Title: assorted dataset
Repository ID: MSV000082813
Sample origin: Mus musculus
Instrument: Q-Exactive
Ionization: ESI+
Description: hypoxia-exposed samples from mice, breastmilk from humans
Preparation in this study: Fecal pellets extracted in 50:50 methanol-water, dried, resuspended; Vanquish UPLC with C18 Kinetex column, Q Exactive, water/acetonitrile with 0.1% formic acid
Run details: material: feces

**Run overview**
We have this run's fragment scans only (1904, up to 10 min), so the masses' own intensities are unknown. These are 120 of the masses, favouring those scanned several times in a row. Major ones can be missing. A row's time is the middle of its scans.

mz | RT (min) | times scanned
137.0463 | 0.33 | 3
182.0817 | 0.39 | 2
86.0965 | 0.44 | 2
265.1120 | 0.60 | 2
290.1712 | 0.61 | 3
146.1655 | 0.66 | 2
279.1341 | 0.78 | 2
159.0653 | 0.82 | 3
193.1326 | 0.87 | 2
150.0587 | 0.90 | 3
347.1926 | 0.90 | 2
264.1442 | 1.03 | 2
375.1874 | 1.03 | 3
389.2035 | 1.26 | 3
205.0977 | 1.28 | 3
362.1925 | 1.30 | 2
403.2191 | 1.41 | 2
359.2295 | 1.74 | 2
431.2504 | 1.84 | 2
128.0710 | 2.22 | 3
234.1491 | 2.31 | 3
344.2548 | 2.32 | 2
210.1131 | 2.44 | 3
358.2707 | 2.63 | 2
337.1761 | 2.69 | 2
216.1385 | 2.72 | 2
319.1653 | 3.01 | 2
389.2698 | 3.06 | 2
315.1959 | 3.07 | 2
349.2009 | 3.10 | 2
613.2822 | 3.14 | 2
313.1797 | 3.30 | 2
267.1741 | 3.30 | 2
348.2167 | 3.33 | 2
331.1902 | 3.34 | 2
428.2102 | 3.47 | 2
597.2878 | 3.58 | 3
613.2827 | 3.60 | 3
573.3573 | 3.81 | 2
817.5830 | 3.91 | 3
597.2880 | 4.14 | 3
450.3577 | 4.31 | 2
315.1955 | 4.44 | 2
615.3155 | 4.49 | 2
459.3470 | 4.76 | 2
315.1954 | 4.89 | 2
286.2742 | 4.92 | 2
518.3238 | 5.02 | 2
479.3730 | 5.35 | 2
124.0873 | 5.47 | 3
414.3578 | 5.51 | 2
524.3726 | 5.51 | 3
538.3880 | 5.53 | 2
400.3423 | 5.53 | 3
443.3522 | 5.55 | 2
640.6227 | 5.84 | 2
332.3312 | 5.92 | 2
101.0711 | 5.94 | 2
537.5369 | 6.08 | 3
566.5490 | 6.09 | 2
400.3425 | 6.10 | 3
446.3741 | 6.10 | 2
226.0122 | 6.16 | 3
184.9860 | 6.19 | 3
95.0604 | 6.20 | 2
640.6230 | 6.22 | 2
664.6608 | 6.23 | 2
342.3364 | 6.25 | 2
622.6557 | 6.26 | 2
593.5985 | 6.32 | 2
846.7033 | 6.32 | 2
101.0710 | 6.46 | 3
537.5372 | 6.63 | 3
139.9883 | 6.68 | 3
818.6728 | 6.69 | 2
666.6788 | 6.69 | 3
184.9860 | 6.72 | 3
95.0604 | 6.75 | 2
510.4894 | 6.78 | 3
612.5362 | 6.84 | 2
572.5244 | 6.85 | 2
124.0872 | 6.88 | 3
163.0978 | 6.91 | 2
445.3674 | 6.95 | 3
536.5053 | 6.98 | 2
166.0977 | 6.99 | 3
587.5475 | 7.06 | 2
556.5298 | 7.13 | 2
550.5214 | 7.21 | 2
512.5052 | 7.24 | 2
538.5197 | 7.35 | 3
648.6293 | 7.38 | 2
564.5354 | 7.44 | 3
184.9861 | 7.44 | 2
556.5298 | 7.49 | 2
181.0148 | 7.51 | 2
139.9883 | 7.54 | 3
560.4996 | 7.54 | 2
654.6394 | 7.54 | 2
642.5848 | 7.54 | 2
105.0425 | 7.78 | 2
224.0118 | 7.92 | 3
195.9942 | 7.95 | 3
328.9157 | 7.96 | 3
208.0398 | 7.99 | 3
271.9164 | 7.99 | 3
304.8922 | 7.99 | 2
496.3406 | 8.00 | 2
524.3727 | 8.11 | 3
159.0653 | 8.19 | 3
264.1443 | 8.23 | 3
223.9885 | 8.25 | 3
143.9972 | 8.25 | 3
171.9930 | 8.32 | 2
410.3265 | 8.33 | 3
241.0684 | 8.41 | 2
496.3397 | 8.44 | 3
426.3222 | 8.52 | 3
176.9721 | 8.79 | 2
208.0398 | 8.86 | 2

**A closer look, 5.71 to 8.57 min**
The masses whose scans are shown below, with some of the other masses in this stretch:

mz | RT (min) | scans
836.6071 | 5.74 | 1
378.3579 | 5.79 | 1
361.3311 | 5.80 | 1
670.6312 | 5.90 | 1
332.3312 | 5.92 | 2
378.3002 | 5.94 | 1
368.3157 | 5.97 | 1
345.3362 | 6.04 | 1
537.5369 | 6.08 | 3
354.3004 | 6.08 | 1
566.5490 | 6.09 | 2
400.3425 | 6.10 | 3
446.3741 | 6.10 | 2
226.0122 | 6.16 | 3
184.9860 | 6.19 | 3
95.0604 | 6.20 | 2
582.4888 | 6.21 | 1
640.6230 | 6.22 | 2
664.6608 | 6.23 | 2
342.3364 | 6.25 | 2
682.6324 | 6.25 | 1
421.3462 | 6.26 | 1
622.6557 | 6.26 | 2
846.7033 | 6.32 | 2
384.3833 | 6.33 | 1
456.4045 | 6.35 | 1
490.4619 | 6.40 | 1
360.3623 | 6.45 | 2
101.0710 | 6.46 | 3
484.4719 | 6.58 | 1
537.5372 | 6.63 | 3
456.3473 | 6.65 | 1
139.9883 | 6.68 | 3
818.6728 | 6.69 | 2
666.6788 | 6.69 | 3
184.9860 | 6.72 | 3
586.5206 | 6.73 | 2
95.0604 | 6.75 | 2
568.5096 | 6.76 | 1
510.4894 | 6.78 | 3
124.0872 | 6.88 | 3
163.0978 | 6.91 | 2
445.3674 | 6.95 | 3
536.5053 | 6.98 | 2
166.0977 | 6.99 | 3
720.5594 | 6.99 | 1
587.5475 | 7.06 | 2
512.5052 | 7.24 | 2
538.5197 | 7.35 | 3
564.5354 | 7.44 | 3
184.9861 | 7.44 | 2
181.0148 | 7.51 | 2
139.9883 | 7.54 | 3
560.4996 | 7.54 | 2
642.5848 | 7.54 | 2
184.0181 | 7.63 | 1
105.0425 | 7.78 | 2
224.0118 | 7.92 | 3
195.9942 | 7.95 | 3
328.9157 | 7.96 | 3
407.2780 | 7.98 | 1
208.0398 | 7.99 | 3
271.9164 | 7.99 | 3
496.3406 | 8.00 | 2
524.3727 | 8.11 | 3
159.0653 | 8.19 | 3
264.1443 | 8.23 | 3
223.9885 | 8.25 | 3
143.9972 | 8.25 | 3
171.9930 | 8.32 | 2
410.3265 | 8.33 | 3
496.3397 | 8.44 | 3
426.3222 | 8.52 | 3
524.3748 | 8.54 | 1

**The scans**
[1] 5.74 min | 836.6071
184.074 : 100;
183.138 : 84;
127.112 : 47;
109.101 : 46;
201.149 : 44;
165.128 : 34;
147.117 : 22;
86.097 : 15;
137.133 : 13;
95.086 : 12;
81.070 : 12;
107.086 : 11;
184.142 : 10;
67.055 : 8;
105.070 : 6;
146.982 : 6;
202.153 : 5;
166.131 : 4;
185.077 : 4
Small ions: 165.128 C11H17O+, 147.117 C11H15+, 137.133 C10H17+, 127.112 C8H15O+, 109.101 C8H13+, 107.086 C8H11+, 105.070 C8H9+, 95.086 C7H11+, 86.097 C5H12N+, 81.070 C6H9+, 67.055 C5H7+.

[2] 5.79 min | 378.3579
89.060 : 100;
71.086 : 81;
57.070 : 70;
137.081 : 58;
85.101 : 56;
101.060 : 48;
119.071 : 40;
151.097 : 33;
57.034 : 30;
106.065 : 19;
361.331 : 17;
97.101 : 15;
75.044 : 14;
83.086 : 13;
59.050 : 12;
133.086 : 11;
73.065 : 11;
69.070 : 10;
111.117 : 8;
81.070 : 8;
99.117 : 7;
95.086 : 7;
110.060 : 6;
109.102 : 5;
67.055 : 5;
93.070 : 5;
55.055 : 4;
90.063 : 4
Tentatively 2-[2-(2-pentadecoxyethoxy)ethoxy]ethanol, CCCCCCCCCCCCCCCOCCOCCOCCO or a related isomer (C21H44O4, [M+NH4]+). (p = 0.50).
Structure candidates for C21H44O4 [M+NH4]+, most likely first:
- 2-[2-(2-pentadecoxyethoxy)ethoxy]ethanol, CCCCCCCCCCCCCCCOCCOCCOCCO (0.28)
- none of these (0.72)
Annotated peaks:
- 55.055 C4H7+
- 57.034 C3H5O+
- 57.070 C4H9+
- 59.050 C3H7O+
- 67.055 C5H7+
- 69.070 C5H9+
- 71.086 C5H11+
- 73.065 C4H9O+
- 75.044 C3H7O2+
- 81.070 C6H9+
- 83.086 C6H11+
- 85.101 C6H13+
- 93.070 C7H9+
- 95.086 C7H11+
- 97.101 C7H13+
- 99.117 C7H15+
- 101.060 C5H9O2+
- 109.102 C8H13+
- 111.117 C8H15+
- 119.071 C5H11O3+
- 137.081 C5H13O4+
- 151.097 C6H15O4+
- 361.331 C21H45O4+ loss of NH3

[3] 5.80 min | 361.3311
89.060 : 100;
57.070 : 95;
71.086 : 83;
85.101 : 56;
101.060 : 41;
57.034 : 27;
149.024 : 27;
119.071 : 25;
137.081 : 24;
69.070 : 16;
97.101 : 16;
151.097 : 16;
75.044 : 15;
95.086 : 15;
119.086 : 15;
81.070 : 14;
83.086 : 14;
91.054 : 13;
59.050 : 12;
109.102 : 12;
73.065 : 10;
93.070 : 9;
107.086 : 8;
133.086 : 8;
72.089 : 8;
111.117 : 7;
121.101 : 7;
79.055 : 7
Comes out with scan 2, and together they fit one molecule, C21H44O4, as [M+NH4]+ there and [M+H]+ here. The ion is then C21H45O4+.
Annotated peaks:
- 57.034 C3H5O+
- 57.070 C4H9+
- 59.050 C3H7O+
- 69.070 C5H9+
- 71.086 C5H11+
- 73.065 C4H9O+
- 75.044 C3H7O2+
- 79.055 C6H7+
- 81.070 C6H9+
- 83.086 C6H11+
- 85.101 C6H13+
- 91.054 C7H7+
- 93.070 C7H9+
- 95.086 C7H11+
- 97.101 C7H13+
- 101.060 C5H9O2+
- 107.086 C8H11+
- 109.102 C8H13+
- 111.117 C8H15+
- 119.071 C5H11O3+
- 119.086 C9H11+
- 121.101 C9H13+
- 137.081 C5H13O4+
- 151.097 C6H15O4+

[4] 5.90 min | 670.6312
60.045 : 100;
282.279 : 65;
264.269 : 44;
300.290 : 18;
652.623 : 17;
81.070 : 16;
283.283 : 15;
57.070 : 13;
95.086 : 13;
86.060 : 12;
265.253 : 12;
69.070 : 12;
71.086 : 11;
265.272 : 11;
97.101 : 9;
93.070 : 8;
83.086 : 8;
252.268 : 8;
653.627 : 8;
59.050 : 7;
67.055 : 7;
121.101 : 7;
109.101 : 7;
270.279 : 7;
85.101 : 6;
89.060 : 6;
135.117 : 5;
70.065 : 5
Ion C41H84NO5+, likely [M+H]+ of C41H83NO5; structure open. (p = 0.99). Class: Sphingolipids.
Annotated peaks:
- 57.070 C4H9+
- 59.050 C3H7O+
- 60.045 C2H6NO+
- 67.055 C5H7+
- 69.070 C5H9+
- 70.065 C4H8N+
- 71.086 C5H11+
- 81.070 C6H9+
- 83.086 C6H11+
- 85.101 C6H13+
- 86.060 C4H8NO+
- 93.070 C7H9+
- 95.086 C7H11+
- 97.101 C7H13+
- 109.101 C8H13+
- 121.101 C9H13+
- 135.117 C10H15+
- 252.268 C17H34N+
- 264.269 C18H34N+
- 265.253 C18H33O+
- 270.279 C17H36NO+
- 282.279 C18H36NO+
- 300.290 C18H38NO2+
- 652.623 C41H82NO4+ loss of H2O

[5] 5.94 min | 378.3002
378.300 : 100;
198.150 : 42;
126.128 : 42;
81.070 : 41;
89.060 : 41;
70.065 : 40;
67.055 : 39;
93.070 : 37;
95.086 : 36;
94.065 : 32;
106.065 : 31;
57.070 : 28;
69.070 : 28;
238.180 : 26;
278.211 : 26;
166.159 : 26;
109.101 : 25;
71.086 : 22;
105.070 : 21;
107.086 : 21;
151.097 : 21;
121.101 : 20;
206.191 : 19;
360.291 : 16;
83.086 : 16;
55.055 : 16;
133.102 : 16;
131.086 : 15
Composition C23H40NO3+; not identified further. (p = 0.99).
Annotated peaks:
- 55.055 C4H7+
- 57.070 C4H9+
- 67.055 C5H7+
- 69.070 C5H9+
- 70.065 C4H8N+
- 71.086 C5H11+
- 81.070 C6H9+
- 83.086 C6H11+
- 93.070 C7H9+
- 94.065 C6H8N+
- 95.086 C7H11+
- 105.070 C8H9+
- 106.065 C7H8N+
- 107.086 C8H11+
- 109.101 C8H13+
- 121.101 C9H13+
- 126.128 C8H16N+
- 131.086 C10H11+
- 133.102 C10H13+
- 166.159 C11H20N+
- 198.150 C11H20NO2+
- 206.191 C14H24N+
- 238.180 C14H24NO2+
- 278.211 C17H28NO2+
- 360.291 C23H38NO2+ loss of H2O
- 378.300 C23H40NO3+ precursor

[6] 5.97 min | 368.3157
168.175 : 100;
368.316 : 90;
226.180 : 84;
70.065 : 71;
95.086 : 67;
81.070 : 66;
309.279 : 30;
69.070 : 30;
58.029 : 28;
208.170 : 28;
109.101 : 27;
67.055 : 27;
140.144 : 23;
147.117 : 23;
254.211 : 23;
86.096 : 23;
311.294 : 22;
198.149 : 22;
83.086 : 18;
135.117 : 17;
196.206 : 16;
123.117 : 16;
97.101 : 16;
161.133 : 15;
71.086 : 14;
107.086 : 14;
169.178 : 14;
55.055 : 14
Tentative composition C22H42NO3+. (p = 0.89).
Annotated peaks:
- 55.055 C4H7+
- 58.029 C2H4NO+
- 67.055 C5H7+
- 69.070 C5H9+
- 70.065 C4H8N+
- 71.086 C5H11+
- 81.070 C6H9+
- 83.086 C6H11+
- 86.096 C5H12N+
- 95.086 C7H11+
- 97.101 C7H13+
- 107.086 C8H11+
- 109.101 C8H13+
- 123.117 C9H15+
- 135.117 C10H15+
- 140.144 C9H18N+
- 147.117 C11H15+
- 161.133 C12H17+
- 168.175 C11H22N+
- 196.206 C13H26N+
- 198.149 C11H20NO2+
- 208.170 C13H22NO+
- 226.180 C13H24NO2+
- 254.211 C15H28NO2+
- 309.279 C20H37O2+ loss of C2H5NO
- 311.294 C20H39O2+ loss of C2H3NO
- 368.316 C22H42NO3+ precursor

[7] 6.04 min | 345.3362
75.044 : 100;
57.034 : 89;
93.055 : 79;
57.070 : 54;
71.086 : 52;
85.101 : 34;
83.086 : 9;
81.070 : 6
MG O-18:0, C21H44O3, [M+H]+ (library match). The spectrum gives chain length, not branching or attachment site.
Annotated peaks:
- 57.034 C3H5O+
- 57.070 C4H9+
- 71.086 C5H11+
- 75.044 C3H7O2+
- 81.070 C6H9+
- 83.086 C6H11+
- 85.101 C6H13+
- 93.055 C3H9O3+

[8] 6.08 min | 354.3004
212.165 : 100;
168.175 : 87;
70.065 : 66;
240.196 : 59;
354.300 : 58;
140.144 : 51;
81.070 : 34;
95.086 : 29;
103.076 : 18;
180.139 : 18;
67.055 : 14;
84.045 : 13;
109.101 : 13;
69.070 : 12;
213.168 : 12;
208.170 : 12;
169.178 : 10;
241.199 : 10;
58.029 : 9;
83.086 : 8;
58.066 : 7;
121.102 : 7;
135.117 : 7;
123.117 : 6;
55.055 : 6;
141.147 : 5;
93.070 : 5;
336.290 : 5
Composition C21H40NO3+; not identified further. (p = 0.97).
Annotated peaks:
- 55.055 C4H7+
- 58.029 C2H4NO+
- 58.066 C3H8N+
- 67.055 C5H7+
- 69.070 C5H9+
- 70.065 C4H8N+
- 81.070 C6H9+
- 83.086 C6H11+
- 84.045 C4H6NO+
- 93.070 C7H9+
- 95.086 C7H11+
- 103.076 C5H11O2+
- 109.101 C8H13+
- 121.102 C9H13+
- 123.117 C9H15+
- 135.117 C10H15+
- 140.144 C9H18N+
- 168.175 C11H22N+
- 180.139 C11H18NO+
- 208.170 C13H22NO+
- 212.165 C12H22NO2+
- 240.196 C14H26NO2+
- 336.290 C21H38NO2+ loss of H2O
- 354.300 C21H40NO3+ precursor

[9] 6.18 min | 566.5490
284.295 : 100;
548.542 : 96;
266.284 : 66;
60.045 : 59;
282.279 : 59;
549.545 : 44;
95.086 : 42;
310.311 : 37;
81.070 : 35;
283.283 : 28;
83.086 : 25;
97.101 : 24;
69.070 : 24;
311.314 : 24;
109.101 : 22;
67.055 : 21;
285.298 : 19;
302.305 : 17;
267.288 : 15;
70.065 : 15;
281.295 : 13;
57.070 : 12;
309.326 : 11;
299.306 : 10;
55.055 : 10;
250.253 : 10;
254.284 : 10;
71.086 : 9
Ion C36H72NO3+, likely [M+H]+ of C36H71NO3; structure open. (p = 0.99).
Annotated peaks:
- 55.055 C4H7+
- 57.070 C4H9+
- 60.045 C2H6NO+
- 67.055 C5H7+
- 69.070 C5H9+
- 70.065 C4H8N+
- 71.086 C5H11+
- 81.070 C6H9+
- 83.086 C6H11+
- 95.086 C7H11+
- 97.101 C7H13+
- 109.101 C8H13+
- 250.253 C17H32N+
- 254.284 C17H36N+
- 266.284 C18H36N+
- 282.279 C18H36NO+
- 284.295 C18H38NO+
- 302.305 C18H40NO2+
- 310.311 C20H40NO+
- 548.542 C36H70NO2+ loss of H2O

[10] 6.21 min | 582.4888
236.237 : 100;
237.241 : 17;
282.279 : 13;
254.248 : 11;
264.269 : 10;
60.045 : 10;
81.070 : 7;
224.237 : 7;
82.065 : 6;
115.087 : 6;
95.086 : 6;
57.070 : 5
Ranked ion formulas (unconfirmed): C38H64NO3+ 0.71. Assuming C38H64NO3+: fragments: 282.279 C18H36NO+, 264.269 C18H34N+, 254.248 C16H32NO+, 236.237 C16H30N+, 224.237 C15H30N+, 95.086 C7H11+, 82.065 C5H8N+, 81.070 C6H9+, 60.045 C2H6NO+, 57.070 C4H9+.

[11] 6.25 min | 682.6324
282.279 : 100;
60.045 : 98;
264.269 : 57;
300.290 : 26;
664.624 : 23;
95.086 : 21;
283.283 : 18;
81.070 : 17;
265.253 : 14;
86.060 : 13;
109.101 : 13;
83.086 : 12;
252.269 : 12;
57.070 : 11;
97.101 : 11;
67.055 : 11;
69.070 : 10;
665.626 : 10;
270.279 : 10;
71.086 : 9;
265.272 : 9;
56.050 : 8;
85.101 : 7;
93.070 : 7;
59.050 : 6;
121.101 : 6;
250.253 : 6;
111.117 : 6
Composition C42H84NO5+; not identified further. (p = 0.98).
Annotated peaks:
- 56.050 C3H6N+
- 57.070 C4H9+
- 59.050 C3H7O+
- 60.045 C2H6NO+
- 67.055 C5H7+
- 69.070 C5H9+
- 71.086 C5H11+
- 81.070 C6H9+
- 83.086 C6H11+
- 85.101 C6H13+
- 86.060 C4H8NO+
- 93.070 C7H9+
- 95.086 C7H11+
- 97.101 C7H13+
- 109.101 C8H13+
- 111.117 C8H15+
- 121.101 C9H13+
- 250.253 C17H32N+
- 252.269 C17H34N+
- 264.269 C18H34N+
- 265.253 C18H33O+
- 270.279 C17H36NO+
- 282.279 C18H36NO+
- 300.290 C18H38NO2+
- 664.624 C42H82NO4+ loss of H2O

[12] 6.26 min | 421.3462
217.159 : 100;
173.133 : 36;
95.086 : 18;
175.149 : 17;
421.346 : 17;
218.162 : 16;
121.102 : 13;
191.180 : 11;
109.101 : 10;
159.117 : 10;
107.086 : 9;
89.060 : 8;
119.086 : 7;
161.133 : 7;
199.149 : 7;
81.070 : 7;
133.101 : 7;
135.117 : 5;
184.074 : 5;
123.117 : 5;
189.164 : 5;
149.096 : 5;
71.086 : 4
Composition C30H45O+; not identified further. (p = 0.98).
Annotated peaks:
- 71.086 C5H11+
- 81.070 C6H9+
- 95.086 C7H11+
- 107.086 C8H11+
- 109.101 C8H13+
- 119.086 C9H11+
- 121.102 C9H13+
- 123.117 C9H15+
- 133.101 C10H13+
- 135.117 C10H15+
- 149.096 C10H13O+
- 159.117 C12H15+
- 161.133 C12H17+
- 173.133 C13H17+
- 175.149 C13H19+
- 189.164 C14H21+
- 191.180 C14H23+
- 199.149 C15H19+
- 217.159 C15H21O+
- 421.346 C30H45O+ precursor

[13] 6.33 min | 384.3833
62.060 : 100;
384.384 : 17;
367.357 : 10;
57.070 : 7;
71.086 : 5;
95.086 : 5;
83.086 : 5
NAE 22:0, C24H49NO2, [M+H]+; N-acylethanolamine by its class-specific fragments. Branching and the place of the chain on the backbone are not determined.
Annotated peaks:
- 57.070 C4H9+
- 62.060 C2H8NO+
- 71.086 C5H11+
- 83.086 C6H11+
- 95.086 C7H11+
- 367.357 C24H47O2+ loss of NH3
- 384.384 C24H50NO2+ precursor

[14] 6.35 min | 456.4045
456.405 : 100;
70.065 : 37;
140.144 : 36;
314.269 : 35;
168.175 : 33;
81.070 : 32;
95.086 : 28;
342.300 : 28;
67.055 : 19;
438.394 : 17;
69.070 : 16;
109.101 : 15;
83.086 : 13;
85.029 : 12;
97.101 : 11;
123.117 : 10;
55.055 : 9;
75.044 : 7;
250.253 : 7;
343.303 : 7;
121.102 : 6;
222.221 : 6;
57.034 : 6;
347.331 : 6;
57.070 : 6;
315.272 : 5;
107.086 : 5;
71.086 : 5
Tentative composition C27H54NO4+. (p = 0.69).
Annotated peaks:
- 55.055 C4H7+
- 57.034 C3H5O+
- 57.070 C4H9+
- 67.055 C5H7+
- 69.070 C5H9+
- 70.065 C4H8N+
- 71.086 C5H11+
- 75.044 C3H7O2+
- 81.070 C6H9+
- 83.086 C6H11+
- 85.029 C4H5O2+
- 95.086 C7H11+
- 97.101 C7H13+
- 107.086 C8H11+
- 109.101 C8H13+
- 121.102 C9H13+
- 123.117 C9H15+
- 140.144 C9H18N+
- 168.175 C11H22N+
- 222.221 C15H28N+
- 250.253 C17H32N+
- 314.269 C18H36NO3+
- 342.300 C20H40NO3+
- 347.331 C24H43O+
- 438.394 C27H52NO3+ loss of H2O
- 456.405 C27H54NO4+ precursor

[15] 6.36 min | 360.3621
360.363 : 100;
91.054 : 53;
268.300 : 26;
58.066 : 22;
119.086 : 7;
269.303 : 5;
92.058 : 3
[M]+ of C25H46N: Cetalkonium, CCCCCCCCCCCCCCCC[N+](C)(C)Cc1ccccc1, or an isomer much like it. (p = 0.95).
Annotated peaks:
- 58.066 C3H8N+
- 91.054 C7H7+
- 119.086 C9H11+
- 268.300 C18H38N+ loss of C7H8
- 360.363 C25H46N+ precursor

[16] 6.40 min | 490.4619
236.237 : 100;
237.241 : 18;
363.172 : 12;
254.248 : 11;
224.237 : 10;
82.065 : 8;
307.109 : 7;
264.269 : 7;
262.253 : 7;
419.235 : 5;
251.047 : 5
Tentatively the lipid Cer 32:2;O2 (C32H61NO3, [M+H-H2O]+). (p = 0.58).
Annotated peaks:
- 82.065 C5H8N+
- 224.237 C15H30N+
- 236.237 C16H30N+
- 254.248 C16H32NO+
- 262.253 C18H32N+
- 264.269 C18H34N+

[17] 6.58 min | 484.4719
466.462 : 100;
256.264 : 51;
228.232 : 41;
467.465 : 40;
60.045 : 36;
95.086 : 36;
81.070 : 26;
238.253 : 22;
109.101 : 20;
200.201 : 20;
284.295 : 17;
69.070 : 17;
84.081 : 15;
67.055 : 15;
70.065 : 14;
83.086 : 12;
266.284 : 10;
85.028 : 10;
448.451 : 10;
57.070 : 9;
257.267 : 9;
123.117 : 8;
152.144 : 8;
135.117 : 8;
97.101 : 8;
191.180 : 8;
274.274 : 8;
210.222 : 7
Ion C30H62NO3+, likely [M+H]+ of C30H61NO3; structure open. (p = 1.00).
Annotated peaks:
- 57.070 C4H9+
- 60.045 C2H6NO+
- 67.055 C5H7+
- 69.070 C5H9+
- 70.065 C4H8N+
- 81.070 C6H9+
- 83.086 C6H11+
- 84.081 C5H10N+
- 85.028 C4H5O2+
- 95.086 C7H11+
- 97.101 C7H13+
- 109.101 C8H13+
- 123.117 C9H15+
- 135.117 C10H15+
- 152.144 C10H18N+
- 191.180 C14H23+
- 200.201 C12H26NO+
- 210.222 C14H28N+
- 228.232 C14H30NO+
- 238.253 C16H32N+
- 256.264 C16H34NO+
- 266.284 C18H36N+
- 274.274 C16H36NO2+
- 284.295 C18H38NO+
- 448.451 C30H58NO+ loss of 2 H2O
- 466.462 C30H60NO2+ loss of H2O

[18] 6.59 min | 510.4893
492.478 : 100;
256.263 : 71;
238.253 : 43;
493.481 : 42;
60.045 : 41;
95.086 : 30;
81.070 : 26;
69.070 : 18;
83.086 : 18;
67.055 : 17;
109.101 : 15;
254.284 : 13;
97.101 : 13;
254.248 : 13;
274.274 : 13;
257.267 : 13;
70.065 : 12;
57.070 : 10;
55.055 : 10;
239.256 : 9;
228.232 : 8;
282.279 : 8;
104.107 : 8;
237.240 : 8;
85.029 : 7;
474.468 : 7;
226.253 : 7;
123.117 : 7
Composition C32H64NO3+; not identified further. (p = 1.00).
Annotated peaks:
- 55.055 C4H7+
- 57.070 C4H9+
- 60.045 C2H6NO+
- 67.055 C5H7+
- 69.070 C5H9+
- 70.065 C4H8N+
- 81.070 C6H9+
- 83.086 C6H11+
- 85.029 C4H5O2+
- 95.086 C7H11+
- 97.101 C7H13+
- 104.107 C5H14NO+
- 109.101 C8H13+
- 123.117 C9H15+
- 226.253 C15H32N+
- 228.232 C14H30NO+
- 238.253 C16H32N+
- 254.248 C16H32NO+
- 254.284 C17H36N+
- 256.263 C16H34NO+
- 274.274 C16H36NO2+
- 282.279 C18H36NO+
- 474.468 C32H60NO+ loss of 2 H2O
- 492.478 C32H62NO2+ loss of H2O

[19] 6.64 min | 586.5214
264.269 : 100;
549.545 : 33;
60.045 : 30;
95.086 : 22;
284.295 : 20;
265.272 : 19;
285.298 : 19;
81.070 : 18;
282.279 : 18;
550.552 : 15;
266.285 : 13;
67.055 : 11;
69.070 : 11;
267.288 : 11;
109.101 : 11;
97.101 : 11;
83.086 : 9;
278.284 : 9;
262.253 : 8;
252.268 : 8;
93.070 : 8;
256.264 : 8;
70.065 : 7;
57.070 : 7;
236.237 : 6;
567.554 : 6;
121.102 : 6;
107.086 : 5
Ion C38H68NO3+, likely [M+H]+ of C38H67NO3; structure open. (p = 0.87).
Annotated peaks:
- 57.070 C4H9+
- 60.045 C2H6NO+
- 67.055 C5H7+
- 69.070 C5H9+
- 70.065 C4H8N+
- 81.070 C6H9+
- 83.086 C6H11+
- 93.070 C7H9+
- 95.086 C7H11+
- 97.101 C7H13+
- 107.086 C8H11+
- 109.101 C8H13+
- 121.102 C9H13+
- 236.237 C16H30N+
- 252.268 C17H34N+
- 256.264 C16H34NO+
- 262.253 C18H32N+
- 264.269 C18H34N+
- 266.285 C18H36N+
- 278.284 C19H36N+
- 282.279 C18H36NO+
- 284.295 C18H38NO+

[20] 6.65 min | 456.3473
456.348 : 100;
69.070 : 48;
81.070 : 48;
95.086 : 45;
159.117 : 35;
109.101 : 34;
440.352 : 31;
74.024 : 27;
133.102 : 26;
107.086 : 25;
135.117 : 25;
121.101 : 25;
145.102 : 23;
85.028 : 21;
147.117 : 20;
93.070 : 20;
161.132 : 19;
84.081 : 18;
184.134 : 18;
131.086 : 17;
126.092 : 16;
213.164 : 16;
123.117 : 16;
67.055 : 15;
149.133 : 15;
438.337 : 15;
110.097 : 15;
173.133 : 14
Composition C29H46NO3+; not identified further. (p = 0.97).
Annotated peaks:
- 67.055 C5H7+
- 69.070 C5H9+
- 74.024 C2H4NO2+
- 81.070 C6H9+
- 84.081 C5H10N+
- 85.028 C4H5O2+
- 93.070 C7H9+
- 95.086 C7H11+
- 107.086 C8H11+
- 109.101 C8H13+
- 110.097 C7H12N+
- 121.101 C9H13+
- 123.117 C9H15+
- 126.092 C7H12NO+
- 131.086 C10H11+
- 133.102 C10H13+
- 135.117 C10H15+
- 145.102 C11H13+
- 147.117 C11H15+
- 149.133 C11H17+
- 159.117 C12H15+
- 161.132 C12H17+
- 173.133 C13H17+
- 184.134 C10H18NO2+
- 213.164 C16H21+
- 438.337 C29H44NO2+ loss of H2O
- 456.348 C29H46NO3+ precursor

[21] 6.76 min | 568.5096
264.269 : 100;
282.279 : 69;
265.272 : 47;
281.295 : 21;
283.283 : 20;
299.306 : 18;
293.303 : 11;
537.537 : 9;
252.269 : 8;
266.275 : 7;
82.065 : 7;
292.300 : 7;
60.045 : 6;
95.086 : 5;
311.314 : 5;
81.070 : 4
Comes out with scan 19, and the two masses fit one molecule, C38H67NO3, as [M+H]+ there and [M+H-H2O]+ here. Likely the lipid Cer 38:5;O2 (C38H67NO3, [M+H-H2O]+). (p = 0.86).
Annotated peaks:
- 60.045 C2H6NO+
- 81.070 C6H9+
- 82.065 C5H8N+
- 95.086 C7H11+
- 252.269 C17H34N+
- 264.269 C18H34N+
- 282.279 C18H36NO+
- 292.300 C20H38N+

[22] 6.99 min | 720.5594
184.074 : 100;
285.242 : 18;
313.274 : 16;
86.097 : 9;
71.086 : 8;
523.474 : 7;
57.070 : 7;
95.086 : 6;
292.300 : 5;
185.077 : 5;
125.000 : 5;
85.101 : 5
Small ions: 95.086 C7H11+, 86.097 C5H12N+, 71.086 C5H11+, 57.070 C4H9+.

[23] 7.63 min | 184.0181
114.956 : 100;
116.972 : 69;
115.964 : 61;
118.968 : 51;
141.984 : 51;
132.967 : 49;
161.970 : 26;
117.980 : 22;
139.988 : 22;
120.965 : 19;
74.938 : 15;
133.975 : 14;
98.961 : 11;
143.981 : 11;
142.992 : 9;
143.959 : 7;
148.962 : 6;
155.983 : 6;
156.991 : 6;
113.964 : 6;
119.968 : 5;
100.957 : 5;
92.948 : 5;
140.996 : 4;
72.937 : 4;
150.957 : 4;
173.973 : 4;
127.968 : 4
Reads as inorganic or metal-containing ion. (p = 0.80)

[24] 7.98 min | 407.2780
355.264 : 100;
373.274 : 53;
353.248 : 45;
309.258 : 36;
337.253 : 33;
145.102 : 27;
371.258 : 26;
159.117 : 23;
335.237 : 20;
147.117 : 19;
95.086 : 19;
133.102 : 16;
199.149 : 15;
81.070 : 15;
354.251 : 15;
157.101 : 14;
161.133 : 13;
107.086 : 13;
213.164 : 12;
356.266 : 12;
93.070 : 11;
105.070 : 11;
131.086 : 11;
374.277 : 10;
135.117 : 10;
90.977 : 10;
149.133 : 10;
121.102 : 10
Composition C24H39O5+; not identified further. (p = 1.00). Class: Steroids and steroid derivatives.
Annotated peaks:
- 81.070 C6H9+
- 93.070 C7H9+
- 95.086 C7H11+
- 105.070 C8H9+
- 107.086 C8H11+
- 121.102 C9H13+
- 131.086 C10H11+
- 133.102 C10H13+
- 135.117 C10H15+
- 145.102 C11H13+
- 147.117 C11H15+
- 149.133 C11H17+
- 157.101 C12H13+
- 159.117 C12H15+
- 161.133 C12H17+
- 199.149 C15H19+
- 213.164 C16H21+
- 309.258 C23H33+
- 335.237 C24H31O+
- 353.248 C24H33O2+ loss of 3 H2O
- 371.258 C24H35O3+ loss of 2 H2O

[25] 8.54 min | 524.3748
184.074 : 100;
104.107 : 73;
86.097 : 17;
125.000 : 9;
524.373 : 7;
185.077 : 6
Small ions: 104.107 C5H14NO+, 86.097 C5H12N+.

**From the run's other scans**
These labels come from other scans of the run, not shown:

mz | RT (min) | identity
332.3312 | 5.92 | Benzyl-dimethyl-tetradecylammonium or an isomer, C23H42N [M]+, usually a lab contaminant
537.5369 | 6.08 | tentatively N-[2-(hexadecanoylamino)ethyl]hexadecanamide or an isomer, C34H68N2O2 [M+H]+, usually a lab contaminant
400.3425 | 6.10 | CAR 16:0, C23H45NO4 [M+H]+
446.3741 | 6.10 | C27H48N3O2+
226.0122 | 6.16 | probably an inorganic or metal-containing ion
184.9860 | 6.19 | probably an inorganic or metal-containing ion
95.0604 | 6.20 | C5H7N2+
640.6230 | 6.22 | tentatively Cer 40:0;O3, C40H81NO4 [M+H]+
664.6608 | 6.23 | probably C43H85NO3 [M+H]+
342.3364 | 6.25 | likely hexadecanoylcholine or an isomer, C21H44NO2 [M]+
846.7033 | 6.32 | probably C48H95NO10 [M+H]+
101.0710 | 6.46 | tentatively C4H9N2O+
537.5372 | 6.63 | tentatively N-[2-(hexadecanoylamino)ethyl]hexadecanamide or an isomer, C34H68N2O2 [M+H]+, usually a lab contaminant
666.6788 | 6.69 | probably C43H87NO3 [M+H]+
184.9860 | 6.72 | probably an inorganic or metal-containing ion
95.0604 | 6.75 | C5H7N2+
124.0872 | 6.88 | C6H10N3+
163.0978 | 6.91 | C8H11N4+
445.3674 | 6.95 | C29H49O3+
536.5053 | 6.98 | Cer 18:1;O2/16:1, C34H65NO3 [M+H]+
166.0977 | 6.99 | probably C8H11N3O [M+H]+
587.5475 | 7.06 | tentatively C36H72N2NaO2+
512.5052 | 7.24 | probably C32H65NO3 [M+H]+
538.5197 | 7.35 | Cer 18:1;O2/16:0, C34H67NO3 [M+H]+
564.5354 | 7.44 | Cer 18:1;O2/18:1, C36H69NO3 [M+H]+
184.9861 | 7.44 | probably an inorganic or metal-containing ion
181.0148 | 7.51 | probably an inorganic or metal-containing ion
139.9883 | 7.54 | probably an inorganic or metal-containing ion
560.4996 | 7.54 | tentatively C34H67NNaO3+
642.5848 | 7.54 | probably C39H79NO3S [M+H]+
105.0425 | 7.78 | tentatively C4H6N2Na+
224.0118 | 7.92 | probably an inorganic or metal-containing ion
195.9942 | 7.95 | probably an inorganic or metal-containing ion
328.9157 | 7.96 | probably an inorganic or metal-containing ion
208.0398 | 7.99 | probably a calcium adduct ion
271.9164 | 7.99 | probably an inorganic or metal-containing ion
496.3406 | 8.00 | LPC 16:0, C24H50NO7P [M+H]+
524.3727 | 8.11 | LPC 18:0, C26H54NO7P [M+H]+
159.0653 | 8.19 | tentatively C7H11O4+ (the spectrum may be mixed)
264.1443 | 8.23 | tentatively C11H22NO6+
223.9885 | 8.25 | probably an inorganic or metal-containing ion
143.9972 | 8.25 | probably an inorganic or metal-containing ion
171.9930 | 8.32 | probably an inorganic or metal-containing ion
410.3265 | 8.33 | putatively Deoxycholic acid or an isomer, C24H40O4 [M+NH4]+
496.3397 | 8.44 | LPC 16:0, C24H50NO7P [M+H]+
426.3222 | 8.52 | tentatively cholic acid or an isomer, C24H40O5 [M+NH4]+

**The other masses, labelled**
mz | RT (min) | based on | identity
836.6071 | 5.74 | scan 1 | not assigned
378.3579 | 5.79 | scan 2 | tentatively 2-[2-(2-pentadecoxyethoxy)ethoxy]ethanol or an isomer, C21H44O4 [M+NH4]+, usually a lab contaminant
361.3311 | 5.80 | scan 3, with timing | probably [M+H]+ of the molecule that gives 378.3579 (tentatively 2-[2-(2-pentadecoxyethoxy)ethoxy]ethanol or an isomer), usually a lab contaminant
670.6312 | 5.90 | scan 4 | probably C41H83NO5 [M+H]+
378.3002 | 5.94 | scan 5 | C23H40NO3+
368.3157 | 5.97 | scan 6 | tentatively C22H42NO3+
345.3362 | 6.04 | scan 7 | putatively MG O-18:0, C21H44O3 [M+H]+
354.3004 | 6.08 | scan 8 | C21H40NO3+
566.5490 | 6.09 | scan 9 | probably C36H71NO3 [M+H]+
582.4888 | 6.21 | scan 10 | not assigned
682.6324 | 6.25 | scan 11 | C42H84NO5+
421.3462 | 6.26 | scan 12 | C30H45O+
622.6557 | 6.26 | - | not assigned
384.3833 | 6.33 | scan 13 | NAE 22:0, C24H49NO2 [M+H]+
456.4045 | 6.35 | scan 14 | tentatively C27H54NO4+
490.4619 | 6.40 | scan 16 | tentatively Cer 32:2;O2, C32H61NO3 [M+H-H2O]+
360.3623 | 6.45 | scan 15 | Cetalkonium or an isomer, C25H46N [M]+, usually a lab contaminant
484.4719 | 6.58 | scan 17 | probably C30H61NO3 [M+H]+
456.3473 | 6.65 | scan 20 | C29H46NO3+
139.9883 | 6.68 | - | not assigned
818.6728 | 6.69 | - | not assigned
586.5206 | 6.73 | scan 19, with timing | probably [M+H]+ of the molecule that gives 568.5096 (likely Cer 38:5;O2)
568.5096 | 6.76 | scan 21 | likely Cer 38:5;O2, C38H67NO3 [M+H-H2O]+
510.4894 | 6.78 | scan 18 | C32H64NO3+
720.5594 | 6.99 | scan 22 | not assigned
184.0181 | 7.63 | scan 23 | probably an inorganic or metal-containing ion
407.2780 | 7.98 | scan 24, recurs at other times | C24H39O5+ (perhaps background, or a peak's tail)
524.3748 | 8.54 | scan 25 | not assigned

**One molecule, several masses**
- At 5.79 min, 2 masses probably come from one molecule, tentatively 2-[2-(2-pentadecoxyethoxy)ethoxy]ethanol or an isomer (C21H44O4), usually a lab contaminant: 378.3579 [M+NH4]+ and 361.3311 [M+H]+.
- At 6.76 min, 2 masses probably come from one molecule, likely Cer 38:5;O2 (C38H67NO3): 568.5096 [M+H-H2O]+ and 586.5206 [M+H]+.